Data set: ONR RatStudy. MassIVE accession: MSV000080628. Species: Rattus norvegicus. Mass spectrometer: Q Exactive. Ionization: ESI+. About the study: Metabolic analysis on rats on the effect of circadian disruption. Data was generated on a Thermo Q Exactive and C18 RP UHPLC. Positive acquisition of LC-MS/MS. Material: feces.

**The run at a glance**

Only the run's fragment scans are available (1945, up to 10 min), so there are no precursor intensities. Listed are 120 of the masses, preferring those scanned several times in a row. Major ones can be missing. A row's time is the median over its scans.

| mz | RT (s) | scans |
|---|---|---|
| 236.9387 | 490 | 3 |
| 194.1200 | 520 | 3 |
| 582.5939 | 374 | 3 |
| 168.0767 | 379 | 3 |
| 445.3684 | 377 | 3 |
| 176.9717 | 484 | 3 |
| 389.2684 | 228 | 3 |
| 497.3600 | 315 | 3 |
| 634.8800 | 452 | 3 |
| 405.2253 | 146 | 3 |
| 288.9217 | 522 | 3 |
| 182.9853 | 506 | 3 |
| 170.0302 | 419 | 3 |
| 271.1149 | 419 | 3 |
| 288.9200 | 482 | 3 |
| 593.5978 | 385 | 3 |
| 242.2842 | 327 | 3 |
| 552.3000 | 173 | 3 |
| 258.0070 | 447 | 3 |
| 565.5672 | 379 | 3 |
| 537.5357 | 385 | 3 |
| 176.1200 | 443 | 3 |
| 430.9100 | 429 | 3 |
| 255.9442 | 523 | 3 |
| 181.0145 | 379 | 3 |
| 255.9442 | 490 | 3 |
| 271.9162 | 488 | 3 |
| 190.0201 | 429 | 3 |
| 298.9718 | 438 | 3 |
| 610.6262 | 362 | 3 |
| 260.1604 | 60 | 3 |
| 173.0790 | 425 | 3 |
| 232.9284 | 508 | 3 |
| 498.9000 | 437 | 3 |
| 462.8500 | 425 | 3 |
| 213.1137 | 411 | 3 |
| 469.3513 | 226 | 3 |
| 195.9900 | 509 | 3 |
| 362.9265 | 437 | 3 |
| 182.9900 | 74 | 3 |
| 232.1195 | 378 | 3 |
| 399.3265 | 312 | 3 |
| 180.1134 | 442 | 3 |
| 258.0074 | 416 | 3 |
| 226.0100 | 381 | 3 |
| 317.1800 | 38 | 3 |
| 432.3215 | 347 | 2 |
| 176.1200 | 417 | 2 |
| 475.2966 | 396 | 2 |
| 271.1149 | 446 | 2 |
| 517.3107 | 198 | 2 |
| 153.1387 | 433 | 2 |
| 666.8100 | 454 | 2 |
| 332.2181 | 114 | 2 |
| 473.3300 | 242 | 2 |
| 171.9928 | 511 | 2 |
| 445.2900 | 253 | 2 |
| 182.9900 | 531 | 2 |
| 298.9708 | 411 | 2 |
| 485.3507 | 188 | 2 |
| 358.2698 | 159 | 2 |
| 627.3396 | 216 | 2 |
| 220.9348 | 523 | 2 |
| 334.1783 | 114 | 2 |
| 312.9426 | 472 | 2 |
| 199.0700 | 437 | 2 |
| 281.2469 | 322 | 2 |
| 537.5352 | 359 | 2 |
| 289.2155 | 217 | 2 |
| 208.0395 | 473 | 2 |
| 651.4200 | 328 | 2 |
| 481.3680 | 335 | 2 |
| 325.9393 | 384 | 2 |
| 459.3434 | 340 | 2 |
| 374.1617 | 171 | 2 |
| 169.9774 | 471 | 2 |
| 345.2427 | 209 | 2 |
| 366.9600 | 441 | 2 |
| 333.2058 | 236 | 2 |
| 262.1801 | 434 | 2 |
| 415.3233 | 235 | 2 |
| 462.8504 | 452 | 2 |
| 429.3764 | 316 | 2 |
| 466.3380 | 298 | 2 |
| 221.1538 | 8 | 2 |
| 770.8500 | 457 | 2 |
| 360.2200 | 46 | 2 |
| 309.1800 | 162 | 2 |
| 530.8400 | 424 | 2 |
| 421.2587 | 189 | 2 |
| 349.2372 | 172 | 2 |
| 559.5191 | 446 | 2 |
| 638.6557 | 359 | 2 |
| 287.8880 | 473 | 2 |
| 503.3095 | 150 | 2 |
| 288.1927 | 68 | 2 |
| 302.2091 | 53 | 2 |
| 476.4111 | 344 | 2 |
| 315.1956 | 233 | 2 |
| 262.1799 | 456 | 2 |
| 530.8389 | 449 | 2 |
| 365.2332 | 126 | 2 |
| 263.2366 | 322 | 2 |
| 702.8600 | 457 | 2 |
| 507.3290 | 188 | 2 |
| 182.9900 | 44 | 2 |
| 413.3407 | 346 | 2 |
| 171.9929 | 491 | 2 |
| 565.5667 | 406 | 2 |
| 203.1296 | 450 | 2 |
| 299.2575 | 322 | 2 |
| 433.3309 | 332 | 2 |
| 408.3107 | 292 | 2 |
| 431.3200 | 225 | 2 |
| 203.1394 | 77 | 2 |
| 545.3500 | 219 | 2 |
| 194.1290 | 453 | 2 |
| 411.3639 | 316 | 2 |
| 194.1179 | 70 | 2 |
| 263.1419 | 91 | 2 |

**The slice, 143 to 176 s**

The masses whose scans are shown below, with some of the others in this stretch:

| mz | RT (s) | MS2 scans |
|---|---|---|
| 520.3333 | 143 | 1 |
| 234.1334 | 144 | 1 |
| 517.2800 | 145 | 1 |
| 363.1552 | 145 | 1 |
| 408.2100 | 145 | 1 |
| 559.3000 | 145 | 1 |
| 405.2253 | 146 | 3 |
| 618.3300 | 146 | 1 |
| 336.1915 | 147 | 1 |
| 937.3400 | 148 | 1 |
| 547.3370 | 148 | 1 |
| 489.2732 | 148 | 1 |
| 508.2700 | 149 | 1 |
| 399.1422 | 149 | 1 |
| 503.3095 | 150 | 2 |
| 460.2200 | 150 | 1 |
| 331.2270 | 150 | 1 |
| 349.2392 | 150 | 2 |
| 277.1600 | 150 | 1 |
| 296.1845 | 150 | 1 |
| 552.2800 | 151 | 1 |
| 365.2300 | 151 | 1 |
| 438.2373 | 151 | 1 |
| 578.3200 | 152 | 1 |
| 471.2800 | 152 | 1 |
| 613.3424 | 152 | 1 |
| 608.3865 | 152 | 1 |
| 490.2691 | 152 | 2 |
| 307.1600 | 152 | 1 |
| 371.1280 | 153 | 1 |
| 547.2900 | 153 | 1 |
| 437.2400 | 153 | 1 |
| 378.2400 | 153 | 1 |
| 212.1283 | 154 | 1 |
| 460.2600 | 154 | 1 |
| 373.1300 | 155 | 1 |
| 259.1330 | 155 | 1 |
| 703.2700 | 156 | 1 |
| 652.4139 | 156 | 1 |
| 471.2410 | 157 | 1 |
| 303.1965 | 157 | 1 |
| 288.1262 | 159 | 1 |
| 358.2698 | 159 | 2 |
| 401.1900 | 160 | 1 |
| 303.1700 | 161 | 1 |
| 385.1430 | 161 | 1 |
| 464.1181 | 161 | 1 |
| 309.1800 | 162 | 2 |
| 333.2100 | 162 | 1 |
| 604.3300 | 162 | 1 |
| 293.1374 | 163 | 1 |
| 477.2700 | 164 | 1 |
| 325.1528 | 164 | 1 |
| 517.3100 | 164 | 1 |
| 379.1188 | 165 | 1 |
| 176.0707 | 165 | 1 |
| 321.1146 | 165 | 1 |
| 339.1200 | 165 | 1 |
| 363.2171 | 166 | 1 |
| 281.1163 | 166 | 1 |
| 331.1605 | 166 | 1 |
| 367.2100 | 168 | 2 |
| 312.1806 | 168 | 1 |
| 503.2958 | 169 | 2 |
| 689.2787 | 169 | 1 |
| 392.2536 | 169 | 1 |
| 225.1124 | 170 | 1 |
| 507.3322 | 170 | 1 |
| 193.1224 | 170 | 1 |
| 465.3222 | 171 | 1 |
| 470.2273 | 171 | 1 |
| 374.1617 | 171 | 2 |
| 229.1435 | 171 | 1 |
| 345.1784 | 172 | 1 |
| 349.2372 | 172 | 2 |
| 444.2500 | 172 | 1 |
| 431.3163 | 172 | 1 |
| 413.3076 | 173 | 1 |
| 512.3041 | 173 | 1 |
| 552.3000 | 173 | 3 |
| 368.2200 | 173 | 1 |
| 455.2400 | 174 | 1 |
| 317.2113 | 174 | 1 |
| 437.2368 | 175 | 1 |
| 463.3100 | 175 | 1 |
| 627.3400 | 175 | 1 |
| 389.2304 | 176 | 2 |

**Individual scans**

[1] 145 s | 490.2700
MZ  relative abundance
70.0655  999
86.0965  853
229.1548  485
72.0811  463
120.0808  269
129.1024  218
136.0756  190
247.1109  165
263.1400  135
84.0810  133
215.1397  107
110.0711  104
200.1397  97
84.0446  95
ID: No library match. No confident formula. Small ions: 120.0808 C8H10N+, 86.0965 C5H12N+, 84.0810 C5H10N+, 84.0446 C4H6NO+, 72.0811 C4H10N+, 70.0655 C4H8N+. Often a marker: 120.0808 (phenylalanine immonium), 86.0965 (leucine or isoleucine immonium), 70.0655 (proline immonium); isomers are possible.

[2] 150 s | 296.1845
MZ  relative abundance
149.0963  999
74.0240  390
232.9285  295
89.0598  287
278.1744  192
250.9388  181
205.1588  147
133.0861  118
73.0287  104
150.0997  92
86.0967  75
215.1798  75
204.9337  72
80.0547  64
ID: Ion formula probably C16H26NO4+.
Fragment ions: 278.1744 = C16H24NO3+ (H2O lost); 205.1588 = C14H21O+ (C2H5NO3 lost); 149.0963 = C10H13O+ (C6H13NO3 lost); 86.0967 = C5H12N+; 74.0240 = C2H4NO2+; 73.0287 = C3H5O2+

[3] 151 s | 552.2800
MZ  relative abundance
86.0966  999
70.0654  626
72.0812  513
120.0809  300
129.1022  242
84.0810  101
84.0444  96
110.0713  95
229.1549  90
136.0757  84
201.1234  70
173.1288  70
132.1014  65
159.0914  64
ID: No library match. No confident formula. Small ions: 159.0914 C10H11N2+, 120.0809 C8H10N+, 86.0966 C5H12N+, 84.0810 C5H10N+, 84.0444 C4H6NO+, 72.0812 C4H10N+, 70.0654 C4H8N+. Often a marker: 120.0809 (phenylalanine immonium), 86.0966 (leucine or isoleucine immonium), 70.0654 (proline immonium); isomers are possible.

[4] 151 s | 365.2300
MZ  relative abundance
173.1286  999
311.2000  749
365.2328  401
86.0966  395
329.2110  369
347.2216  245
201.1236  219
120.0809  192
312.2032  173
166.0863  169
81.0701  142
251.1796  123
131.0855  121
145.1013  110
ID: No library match. No confident formula. Precursor loses 2 H2O to 329.2110, 3 H2O to 311.2000. Small ions: 145.1013 C11H13+, 131.0855 C10H11+, 120.0809 C8H10N+, 86.0966 C5H12N+, 81.0701 C6H9+. Often a marker: 120.0809 (phenylalanine immonium), 86.0966 (leucine or isoleucine immonium); isomers are possible.

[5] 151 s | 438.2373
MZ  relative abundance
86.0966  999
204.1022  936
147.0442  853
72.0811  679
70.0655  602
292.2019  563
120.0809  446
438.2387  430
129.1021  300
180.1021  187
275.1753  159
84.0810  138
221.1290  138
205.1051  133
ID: [M+H]+ of C25H31N3O4; best candidate, uncertain: Dicoumaroyl Spermidine, O=C(C=Cc1ccc(O)cc1)NCCCCNCCCNC(=O)C=Cc1ccc(O)cc1.
Candidates for C25H31N3O4 [M+H]+, with the chance of each: Dicoumaroyl Spermidine, O=C(C=Cc1ccc(O)cc1)NCCCCNCCCNC(=O)C=Cc1ccc(O)cc1, p=65%; O=C1CC(c2ccc(O)cc2)NCCCN(C(=O)C=Cc2ccc(O)cc2)CCCCN1, p=5%; NCCCNCCCCN(C(=O)C=Cc1ccc(O)cc1)C(=O)C=Cc1ccc(O)cc1, p=3%; not listed, p=27%
Fragment ions: 438.2387 = C25H32N3O4+ precursor; 292.2019 = C16H26N3O2+ (C9H6O2 lost); 275.1753 = C16H23N2O2+ (C9H9NO2 lost); 221.1290 = C12H17N2O2+; 204.1022 = C12H14NO2+; 180.1021 = C10H14NO2+; 147.0442 = C9H7O2+; 129.1021 = C6H13N2O+; 120.0809 = C8H10N+; 86.0966 = C5H12N+; 84.0810 = C5H10N+; 72.0811 = C4H10N+; 70.0655 = C4H8N+

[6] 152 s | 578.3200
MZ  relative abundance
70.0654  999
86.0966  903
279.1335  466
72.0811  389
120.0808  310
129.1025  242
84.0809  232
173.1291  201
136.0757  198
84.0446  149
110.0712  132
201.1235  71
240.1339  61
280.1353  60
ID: Ion formula probably C28H44N5O8+. Likely class: Polypeptides. A better scan would help confirm this.
Fragment ions: 279.1335 = C14H19N2O4+; 240.1339 = C11H18N3O3+; 201.1235 = C9H17N2O3+; 173.1291 = C8H17N2O2+; 136.0757 = C8H10NO+; 129.1025 = C6H13N2O+; 120.0808 = C8H10N+; 110.0712 = C5H8N3+; 86.0966 = C5H12N+; 84.0809 = C5H10N+; 84.0446 = C4H6NO+; 72.0811 = C4H10N+; 70.0654 = C4H8N+

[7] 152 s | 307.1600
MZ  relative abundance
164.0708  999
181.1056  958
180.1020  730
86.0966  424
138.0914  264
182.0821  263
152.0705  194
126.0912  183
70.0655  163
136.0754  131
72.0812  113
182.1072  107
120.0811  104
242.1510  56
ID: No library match. Tentative formulas, best first: C11H23N4O6+, score 0.45. Small ions: 120.0811 C8H10N+, 86.0966 C5H12N+, 72.0812 C4H10N+, 70.0655 C4H8N+. Often a marker: 86.0966 (leucine or isoleucine immonium), 70.0655 (proline immonium); isomers are possible.

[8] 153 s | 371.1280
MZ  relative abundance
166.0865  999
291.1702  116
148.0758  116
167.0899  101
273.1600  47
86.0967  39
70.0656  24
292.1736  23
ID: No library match. Tentative formulas, best first: C16H23N2O6S+, score 0.20. Precursor loses SO3 to 291.1702.

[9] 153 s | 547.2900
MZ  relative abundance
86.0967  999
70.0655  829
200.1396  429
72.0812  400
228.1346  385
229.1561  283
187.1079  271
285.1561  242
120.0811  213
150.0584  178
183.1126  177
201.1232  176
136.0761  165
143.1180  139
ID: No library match. No confident formula. Small ions: 120.0811 C8H10N+, 86.0967 C5H12N+, 72.0812 C4H10N+, 70.0655 C4H8N+. Often a marker: 120.0811 (phenylalanine immonium), 86.0967 (leucine or isoleucine immonium), 70.0655 (proline immonium); isomers are possible.

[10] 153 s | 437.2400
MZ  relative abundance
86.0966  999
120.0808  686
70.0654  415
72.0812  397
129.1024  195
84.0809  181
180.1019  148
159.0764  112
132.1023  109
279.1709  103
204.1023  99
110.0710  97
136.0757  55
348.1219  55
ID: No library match. Tentative formulas, best first: C21H33N4O6+, score 0.09. Small ions: 120.0808 C8H10N+, 86.0966 C5H12N+, 84.0809 C5H10N+, 72.0812 C4H10N+, 70.0654 C4H8N+. Often a marker: 120.0808 (phenylalanine immonium), 86.0966 (leucine or isoleucine immonium), 84.0809 (lysine or pipecolate immonium); isomers are possible.

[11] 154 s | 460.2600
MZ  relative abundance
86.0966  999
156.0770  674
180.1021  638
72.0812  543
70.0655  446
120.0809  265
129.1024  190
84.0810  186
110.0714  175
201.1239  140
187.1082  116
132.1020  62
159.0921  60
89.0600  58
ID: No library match. Tentative formulas, best first: C28H34N3O3+, score 0.25. Small ions: 120.0809 C8H10N+, 89.0600 C4H9O2+, 86.0966 C5H12N+, 84.0810 C5H10N+, 72.0812 C4H10N+, 70.0655 C4H8N+. Often a marker: 120.0809 (phenylalanine immonium), 86.0966 (leucine or isoleucine immonium), 84.0810 (lysine or pipecolate immonium); isomers are possible.

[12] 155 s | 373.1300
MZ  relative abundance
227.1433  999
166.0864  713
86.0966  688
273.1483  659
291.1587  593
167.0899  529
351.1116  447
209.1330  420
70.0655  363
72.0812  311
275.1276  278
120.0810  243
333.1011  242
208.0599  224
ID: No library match. No confident formula. Small ions: 120.0810 C8H10N+, 86.0966 C5H12N+, 72.0812 C4H10N+, 70.0655 C4H8N+. Often a marker: 120.0810 (phenylalanine immonium), 86.0966 (leucine or isoleucine immonium), 70.0655 (proline immonium); isomers are possible.

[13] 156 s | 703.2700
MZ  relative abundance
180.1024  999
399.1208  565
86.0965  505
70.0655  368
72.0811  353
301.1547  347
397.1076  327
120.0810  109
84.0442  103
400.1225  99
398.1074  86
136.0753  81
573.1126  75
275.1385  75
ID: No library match. No confident formula. Small ions: 120.0810 C8H10N+, 86.0965 C5H12N+, 84.0442 C4H6NO+, 72.0811 C4H10N+, 70.0655 C4H8N+. Often a marker: 86.0965 (leucine or isoleucine immonium), 70.0655 (proline immonium); isomers are possible.

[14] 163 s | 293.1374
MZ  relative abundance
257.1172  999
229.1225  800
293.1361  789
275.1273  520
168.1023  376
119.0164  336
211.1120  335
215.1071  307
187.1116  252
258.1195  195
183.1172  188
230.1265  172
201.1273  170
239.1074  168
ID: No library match. No confident formula. Precursor loses H2O to 275.1273, 2 H2O to 257.1172, CH2O2 + H2O to 229.1225.

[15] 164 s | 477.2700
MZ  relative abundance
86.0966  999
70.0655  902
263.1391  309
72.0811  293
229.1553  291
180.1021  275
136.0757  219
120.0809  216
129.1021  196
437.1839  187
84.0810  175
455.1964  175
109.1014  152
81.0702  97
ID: Ion formula probably C22H38N4NaO6+. Another ion of the same compound would help confirm this.
Fragment ions: 263.1391 = C14H19N2O3+; 180.1021 = C10H14NO2+; 136.0757 = C8H10NO+; 129.1021 = C6H13N2O+; 120.0809 = C8H10N+; 109.1014 = C8H13+; 86.0966 = C5H12N+; 84.0810 = C5H10N+; 81.0702 = C6H9+; 72.0811 = C4H10N+; 70.0655 = C4H8N+

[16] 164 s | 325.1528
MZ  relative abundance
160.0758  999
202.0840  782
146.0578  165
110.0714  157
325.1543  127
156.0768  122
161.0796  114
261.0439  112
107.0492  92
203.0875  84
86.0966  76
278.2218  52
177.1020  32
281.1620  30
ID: Ion formula probably C17H22N2NaO3+. Another ion of the same compound would help confirm this.
Fragment ions: 325.1543 = C17H22N2NaO3+ precursor; 202.0840 = C10H13NNaO2+ (C7H9NO lost); 160.0758 = C10H10NO+ (C7H12NNaO2 lost); 146.0578 = C7H9NNaO+ (C10H13NO2 lost); 107.0492 = C7H7O+; 86.0966 = C5H12N+

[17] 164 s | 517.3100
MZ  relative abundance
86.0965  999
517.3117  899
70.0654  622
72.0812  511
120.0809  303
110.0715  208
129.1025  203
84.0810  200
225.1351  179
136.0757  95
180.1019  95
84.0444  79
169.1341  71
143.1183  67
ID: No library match. No confident formula. Small ions: 120.0809 C8H10N+, 86.0965 C5H12N+, 84.0810 C5H10N+, 84.0444 C4H6NO+, 72.0812 C4H10N+, 70.0654 C4H8N+. Often a marker: 120.0809 (phenylalanine immonium), 86.0965 (leucine or isoleucine immonium), 84.0810 (lysine or pipecolate immonium); isomers are possible.

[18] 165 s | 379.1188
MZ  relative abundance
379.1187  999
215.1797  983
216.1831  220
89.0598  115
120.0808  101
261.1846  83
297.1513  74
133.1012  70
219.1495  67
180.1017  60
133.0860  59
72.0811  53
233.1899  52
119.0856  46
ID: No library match. No confident formula. Small ions: 133.1012 C10H13+, 120.0808 C8H10N+, 89.0598 C4H9O2+, 72.0811 C4H10N+.

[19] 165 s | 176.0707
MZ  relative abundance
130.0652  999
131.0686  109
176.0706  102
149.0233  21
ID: [M+H]+ of C10H9NO2; best candidate, uncertain: Indole-3-acetic acid, O=C(O)Cc1c[nH]c2ccccc12. Likely class: Indoles and derivatives.
Candidates for C10H9NO2 [M+H]+, with the chance of each: Indole-3-acetic acid, O=C(O)Cc1c[nH]c2ccccc12, p=70%; not listed, p=30%
Fragment ions: 176.0706 = C10H10NO2+ precursor; 130.0652 = C9H8N+ (CH2O2 lost)

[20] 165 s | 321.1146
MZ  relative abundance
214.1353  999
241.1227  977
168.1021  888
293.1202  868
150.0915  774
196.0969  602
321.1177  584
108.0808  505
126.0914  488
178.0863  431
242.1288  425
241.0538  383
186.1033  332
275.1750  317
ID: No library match. No confident formula. Precursor loses CO to 293.1202. Small ions: 108.0808 C7H10N+.

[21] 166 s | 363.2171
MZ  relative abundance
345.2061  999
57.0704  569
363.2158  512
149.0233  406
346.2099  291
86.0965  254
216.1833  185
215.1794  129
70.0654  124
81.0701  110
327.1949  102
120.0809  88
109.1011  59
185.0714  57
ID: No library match. No confident formula. Precursor loses H2O to 345.2061, 2 H2O to 327.1949. Small ions: 120.0809 C8H10N+, 109.1011 C8H13+, 86.0965 C5H12N+, 81.0701 C6H9+, 70.0654 C4H8N+, 57.0704 C4H9+. Often a marker: 86.0965 (leucine or isoleucine immonium); isomers are possible.

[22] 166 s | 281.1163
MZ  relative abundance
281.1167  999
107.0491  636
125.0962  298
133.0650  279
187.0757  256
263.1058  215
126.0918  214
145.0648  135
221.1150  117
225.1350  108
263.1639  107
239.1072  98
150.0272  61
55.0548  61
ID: Ion C18H17O3+, likely [M+H]+ of C18H16O3; structure open. A better scan would help confirm this.
Candidates, with the chance of each: CC1c2cc(C=CC=O)ccc2OC1c1ccc(O)cc1 as [M+H]+, p=6%; Enterolactone, O=C1OCC(Cc2cccc(O)c2)C1Cc1cccc(O)c1 as [M+H-H2O]+, p=4%; not listed, p=90%
Fragment ions: 281.1167 = C18H17O3+ precursor; 263.1058 = C18H15O2+ (H2O lost); 239.1072 = C16H15O2+ (C2H2O lost); 187.0757 = C12H11O2+ (C6H6O lost); 145.0648 = C10H9O+ (C8H8O2 lost); 133.0650 = C9H9O+ (C9H8O2 lost); 107.0491 = C7H7O+ (C11H10O2 lost); 55.0548 = C4H7+

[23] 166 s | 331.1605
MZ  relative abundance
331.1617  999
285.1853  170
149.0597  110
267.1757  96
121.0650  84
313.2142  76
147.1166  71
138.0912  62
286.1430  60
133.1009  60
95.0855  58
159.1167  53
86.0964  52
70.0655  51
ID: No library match. No confident formula. Small ions: 159.1167 C12H15+, 147.1166 C11H15+, 133.1009 C10H13+, 95.0855 C7H11+, 86.0964 C5H12N+, 70.0655 C4H8N+. Often a marker: 86.0964 (leucine or isoleucine immonium), 70.0655 (proline immonium); isomers are possible.

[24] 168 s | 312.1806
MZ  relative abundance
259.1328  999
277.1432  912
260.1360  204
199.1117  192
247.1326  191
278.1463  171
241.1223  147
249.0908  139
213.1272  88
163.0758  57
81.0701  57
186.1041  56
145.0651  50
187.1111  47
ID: Ion formula probably C16H26NO5+.
Fragment ions: 277.1432 = C16H21O4+ (H2O + NH3 lost); 259.1328 = C16H19O3+ (2 H2O + NH3 lost); 247.1326 = C15H19O3+; 241.1223 = C16H17O2+; 213.1272 = C15H17O+; 199.1117 = C14H15O+; 187.1111 = C13H15O+; 163.0758 = C10H11O2+ (C6H15NO3 lost); 145.0651 = C10H9O+; 81.0701 = C6H9+

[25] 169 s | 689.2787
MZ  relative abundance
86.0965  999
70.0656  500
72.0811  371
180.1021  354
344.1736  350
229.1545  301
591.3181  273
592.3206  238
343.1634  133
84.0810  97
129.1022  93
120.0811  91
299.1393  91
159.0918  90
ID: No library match. No confident formula. Small ions: 159.0918 C10H11N2+, 120.0811 C8H10N+, 86.0965 C5H12N+, 84.0810 C5H10N+, 72.0811 C4H10N+, 70.0656 C4H8N+. Often a marker: 86.0965 (leucine or isoleucine immonium), 70.0656 (proline immonium); isomers are possible.

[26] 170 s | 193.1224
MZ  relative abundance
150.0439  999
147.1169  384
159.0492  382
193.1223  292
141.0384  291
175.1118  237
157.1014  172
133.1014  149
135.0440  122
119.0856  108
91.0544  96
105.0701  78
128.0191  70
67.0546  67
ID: Ion formula C12H17O2+; adduct and structure open. Possibly formed in the source. Some main peaks are unassigned, so the spectrum may be mixed.

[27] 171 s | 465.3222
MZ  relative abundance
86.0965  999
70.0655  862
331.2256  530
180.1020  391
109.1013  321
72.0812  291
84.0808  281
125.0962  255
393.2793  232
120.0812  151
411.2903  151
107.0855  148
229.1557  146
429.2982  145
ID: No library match. No confident formula. Precursor loses 3 H2O to 411.2903. Small ions: 120.0812 C8H10N+, 109.1013 C8H13+, 107.0855 C8H11+, 86.0965 C5H12N+, 84.0808 C5H10N+, 72.0812 C4H10N+, 70.0655 C4H8N+. Often a marker: 120.0812 (phenylalanine immonium), 86.0965 (leucine or isoleucine immonium), 84.0808 (lysine or pipecolate immonium); isomers are possible.

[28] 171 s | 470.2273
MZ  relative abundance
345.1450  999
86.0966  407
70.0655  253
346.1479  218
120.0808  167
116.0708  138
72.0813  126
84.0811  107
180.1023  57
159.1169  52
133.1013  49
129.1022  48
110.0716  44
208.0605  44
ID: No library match. No confident formula. Small ions: 159.1169 C12H15+, 120.0808 C8H10N+, 116.0708 C5H10NO2+, 86.0966 C5H12N+, 84.0811 C5H10N+, 72.0813 C4H10N+, 70.0655 C4H8N+. Often a marker: 120.0808 (phenylalanine immonium), 86.0966 (leucine or isoleucine immonium), 70.0655 (proline immonium); isomers are possible.

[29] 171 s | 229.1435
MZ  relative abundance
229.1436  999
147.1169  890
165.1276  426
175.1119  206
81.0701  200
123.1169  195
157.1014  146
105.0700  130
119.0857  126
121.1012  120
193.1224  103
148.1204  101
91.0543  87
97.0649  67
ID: Tentative: FA 12:2;O2 (C12H20O4, [M+H]+). Only the carbons, unsaturation and extra oxygens of the chain are known. Compound class: fatty acid.
Fragment ions: 229.1436 = C12H21O4+ precursor; 193.1224 = C12H17O2+ (2 H2O lost); 175.1119 = C12H15O+ (3 H2O lost); 165.1276 = C11H17O+ (CH2O2 + H2O lost); 157.1014 = C12H13+; 147.1169 = C11H15+; 123.1169 = C9H15+ (C3H6O4 lost); 121.1012 = C9H13+ (C3H8O4 lost); 119.0857 = C9H11+; 105.0700 = C8H9+; 97.0649 = C6H9O+ (C6H12O3 lost); 91.0543 = C7H7+; 81.0701 = C6H9+ (C6H12O4 lost)

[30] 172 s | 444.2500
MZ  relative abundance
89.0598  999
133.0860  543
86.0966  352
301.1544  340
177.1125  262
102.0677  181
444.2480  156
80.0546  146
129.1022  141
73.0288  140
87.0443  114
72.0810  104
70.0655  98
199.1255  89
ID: Ion formula probably C24H34N3O5+. A better scan would help confirm this.
Fragment ions: 444.2480 = C24H34N3O5+ precursor; 301.1544 = C17H21N2O3+ (C7H13NO2 lost); 129.1022 = C6H13N2O+; 87.0443 = C4H7O2+; 86.0966 = C5H12N+; 73.0288 = C3H5O2+; 72.0810 = C4H10N+; 70.0655 = C4H8N+

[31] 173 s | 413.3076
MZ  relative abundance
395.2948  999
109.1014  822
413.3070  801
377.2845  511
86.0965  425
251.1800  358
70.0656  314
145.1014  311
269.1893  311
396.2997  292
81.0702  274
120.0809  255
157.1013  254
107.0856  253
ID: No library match. No confident formula. Small ions: 157.1013 C12H13+, 145.1014 C11H13+, 120.0809 C8H10N+, 109.1014 C8H13+, 107.0856 C8H11+, 86.0965 C5H12N+, 81.0702 C6H9+, 70.0656 C4H8N+. Often a marker: 120.0809 (phenylalanine immonium), 86.0965 (leucine or isoleucine immonium), 70.0656 (proline immonium); isomers are possible.

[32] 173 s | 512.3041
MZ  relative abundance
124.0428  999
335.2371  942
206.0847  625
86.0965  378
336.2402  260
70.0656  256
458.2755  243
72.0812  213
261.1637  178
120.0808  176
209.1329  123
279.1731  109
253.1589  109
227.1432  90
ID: Ion formula probably C27H46NO6S+. Likely class: Steroids and steroid derivatives.
Candidates for C27H45NO6S [M+H]+, with the chance of each: CC(CCC(=O)NCCS(C)(=O)=O)C1CCC2C3C(=O)CC4CC(O)CCC4(C)C3CC(O)C12C (in silico), p=21%; not listed, p=79%
Fragment ions: 458.2755 = C27H40NO3S+ (3 H2O lost); 335.2371 = C24H31O+; 279.1731 = C20H23O+; 261.1637 = C20H21+; 253.1589 = C18H21O+; 227.1432 = C16H19O+; 209.1329 = C16H17+; 206.0847 = C8H16NO3S+; 124.0428 = C3H10NO2S+; 120.0808 = C8H10N+; 86.0965 = C5H12N+; 72.0812 = C4H10N+; 70.0656 = C4H8N+

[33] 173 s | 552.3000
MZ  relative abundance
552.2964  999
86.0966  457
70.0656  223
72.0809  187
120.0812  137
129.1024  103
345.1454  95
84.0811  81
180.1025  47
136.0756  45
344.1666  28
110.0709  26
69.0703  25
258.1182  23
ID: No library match. No confident formula. Small ions: 120.0812 C8H10N+, 110.0709 C5H8N3+, 86.0966 C5H12N+, 84.0811 C5H10N+, 72.0809 C4H10N+, 70.0656 C4H8N+, 69.0703 C5H9+. Often a marker: 120.0812 (phenylalanine immonium), 86.0966 (leucine or isoleucine immonium), 84.0811 (lysine or pipecolate immonium); isomers are possible.

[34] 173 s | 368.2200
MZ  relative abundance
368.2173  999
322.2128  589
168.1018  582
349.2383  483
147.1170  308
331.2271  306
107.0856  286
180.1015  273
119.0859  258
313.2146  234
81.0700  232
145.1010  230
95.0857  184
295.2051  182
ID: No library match. No confident formula. Small ions: 147.1170 C11H15+, 145.1010 C11H13+, 119.0859 C9H11+, 107.0856 C8H11+, 95.0857 C7H11+, 81.0700 C6H9+.

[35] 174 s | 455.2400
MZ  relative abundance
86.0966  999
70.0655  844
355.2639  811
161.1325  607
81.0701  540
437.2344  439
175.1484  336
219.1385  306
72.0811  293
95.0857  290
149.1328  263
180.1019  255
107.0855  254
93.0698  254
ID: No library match. No confident formula. Small ions: 161.1325 C12H17+, 149.1328 C11H17+, 107.0855 C8H11+, 95.0857 C7H11+, 93.0698 C7H9+, 86.0966 C5H12N+, 81.0701 C6H9+, 72.0811 C4H10N+, 70.0655 C4H8N+. Often a marker: 86.0966 (leucine or isoleucine immonium), 70.0655 (proline immonium); isomers are possible.

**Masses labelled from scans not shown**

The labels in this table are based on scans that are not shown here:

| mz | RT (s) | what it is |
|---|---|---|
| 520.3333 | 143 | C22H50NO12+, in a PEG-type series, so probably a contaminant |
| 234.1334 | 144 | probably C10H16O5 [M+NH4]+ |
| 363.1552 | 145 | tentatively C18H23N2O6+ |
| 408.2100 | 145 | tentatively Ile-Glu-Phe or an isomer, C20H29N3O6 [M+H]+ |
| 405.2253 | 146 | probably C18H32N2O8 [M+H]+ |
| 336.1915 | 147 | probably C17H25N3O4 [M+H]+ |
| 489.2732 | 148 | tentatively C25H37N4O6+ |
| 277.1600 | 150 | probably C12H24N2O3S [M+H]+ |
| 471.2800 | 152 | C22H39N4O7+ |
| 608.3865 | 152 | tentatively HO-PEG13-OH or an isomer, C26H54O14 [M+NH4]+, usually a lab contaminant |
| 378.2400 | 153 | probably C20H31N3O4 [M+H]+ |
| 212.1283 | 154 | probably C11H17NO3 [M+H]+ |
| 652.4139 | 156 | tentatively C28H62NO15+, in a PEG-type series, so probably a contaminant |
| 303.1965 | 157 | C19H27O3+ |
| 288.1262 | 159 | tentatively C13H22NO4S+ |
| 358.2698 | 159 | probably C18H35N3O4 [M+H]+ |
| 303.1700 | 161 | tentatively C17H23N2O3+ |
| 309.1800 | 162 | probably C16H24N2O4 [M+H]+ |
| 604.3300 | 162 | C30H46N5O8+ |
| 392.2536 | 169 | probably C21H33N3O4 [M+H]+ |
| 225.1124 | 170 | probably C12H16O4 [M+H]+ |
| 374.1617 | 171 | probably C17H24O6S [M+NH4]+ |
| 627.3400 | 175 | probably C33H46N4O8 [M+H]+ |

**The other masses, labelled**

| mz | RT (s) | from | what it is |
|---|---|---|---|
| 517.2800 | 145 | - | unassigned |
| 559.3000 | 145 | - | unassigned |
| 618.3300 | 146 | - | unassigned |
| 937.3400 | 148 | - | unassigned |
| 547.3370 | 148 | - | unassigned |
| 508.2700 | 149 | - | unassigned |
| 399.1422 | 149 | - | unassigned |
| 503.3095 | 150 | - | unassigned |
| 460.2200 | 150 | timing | probably [M+Na]+ of the molecule that gives 438.2373 (tentatively Dicoumaroyl Spermidine) |
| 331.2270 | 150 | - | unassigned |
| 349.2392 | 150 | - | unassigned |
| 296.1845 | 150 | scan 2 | tentatively C16H26NO4+ |
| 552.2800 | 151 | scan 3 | unassigned |
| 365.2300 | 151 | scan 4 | unassigned |
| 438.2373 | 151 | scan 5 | tentatively Dicoumaroyl Spermidine, C25H31N3O4 [M+H]+ |
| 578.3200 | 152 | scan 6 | tentatively C28H44N5O8+ |
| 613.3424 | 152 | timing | probably [M+Na]+ of the molecule that gives 608.3865 (tentatively HO-PEG13-OH or an isomer), usually a lab contaminant |
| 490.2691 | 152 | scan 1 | unassigned |
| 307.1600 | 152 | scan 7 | unassigned |
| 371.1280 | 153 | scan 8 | unassigned |
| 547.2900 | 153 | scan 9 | unassigned |
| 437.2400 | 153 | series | likely a PEG-type polymer or detergent, one of a series 44.026 Da apart in neutral mass |
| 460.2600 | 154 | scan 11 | unassigned |
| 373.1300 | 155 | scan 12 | unassigned |
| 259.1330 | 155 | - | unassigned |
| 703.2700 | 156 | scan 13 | unassigned |
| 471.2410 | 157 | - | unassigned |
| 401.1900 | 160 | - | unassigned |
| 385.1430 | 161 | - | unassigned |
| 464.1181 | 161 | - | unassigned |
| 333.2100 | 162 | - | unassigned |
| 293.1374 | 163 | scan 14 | unassigned |
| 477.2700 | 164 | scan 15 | tentatively C22H38N4NaO6+ |
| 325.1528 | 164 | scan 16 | tentatively C17H22N2NaO3+ |
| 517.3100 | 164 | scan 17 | unassigned |
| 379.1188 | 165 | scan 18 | unassigned |
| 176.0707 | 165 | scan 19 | tentatively Indole-3-acetic acid, C10H9NO2 [M+H]+ |
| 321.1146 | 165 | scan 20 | unassigned |
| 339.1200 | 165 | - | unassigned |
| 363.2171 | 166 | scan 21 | unassigned |
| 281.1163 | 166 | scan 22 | probably C18H16O3 [M+H]+ |
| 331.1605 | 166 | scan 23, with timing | probably [M+Na]+ of the molecule that gives 309.1800 (C16H24N2O4) |
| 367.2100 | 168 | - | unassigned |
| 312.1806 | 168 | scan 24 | tentatively C16H26NO5+ |
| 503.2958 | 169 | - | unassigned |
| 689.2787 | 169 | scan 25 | unassigned |
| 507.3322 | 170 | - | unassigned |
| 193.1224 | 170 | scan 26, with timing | probably [M+H-2H2O]+ of the molecule that gives 229.1435 (tentatively FA 12:2;O2 or an isomer) |
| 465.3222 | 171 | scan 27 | unassigned |
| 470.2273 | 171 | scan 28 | unassigned |
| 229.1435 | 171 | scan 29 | tentatively FA 12:2;O2 or an isomer, C12H20O4 [M+H]+ |
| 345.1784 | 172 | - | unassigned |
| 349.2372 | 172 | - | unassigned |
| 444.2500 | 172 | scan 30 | tentatively C24H34N3O5+ |
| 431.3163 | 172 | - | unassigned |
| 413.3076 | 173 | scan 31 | unassigned |
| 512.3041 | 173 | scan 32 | tentatively C27H46NO6S+ |
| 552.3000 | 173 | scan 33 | unassigned |
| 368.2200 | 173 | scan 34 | unassigned |
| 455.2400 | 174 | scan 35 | unassigned |
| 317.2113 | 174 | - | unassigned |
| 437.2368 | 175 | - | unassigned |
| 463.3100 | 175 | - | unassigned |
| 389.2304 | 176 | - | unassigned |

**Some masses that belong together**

- At 151 s, 2 masses probably come from one molecule, tentatively Dicoumaroyl Spermidine (C25H31N3O4): 438.2373 [M+H]+ and 460.2200 [M+Na]+.
- At 152 s, 2 masses probably come from one molecule, tentatively HO-PEG13-OH or an isomer (C26H54O14), usually a lab contaminant: 608.3865 [M+NH4]+ and 613.3424 [M+Na]+.
- At 162 s, 2 masses probably come from one molecule, C16H24N2O4: 309.1800 [M+H]+ and 331.1605 [M+Na]+.
- At 171 s, 2 masses probably come from one molecule, tentatively FA 12:2;O2 or an isomer (C12H20O4): 229.1435 [M+H]+ and 193.1224 [M+H-2H2O]+.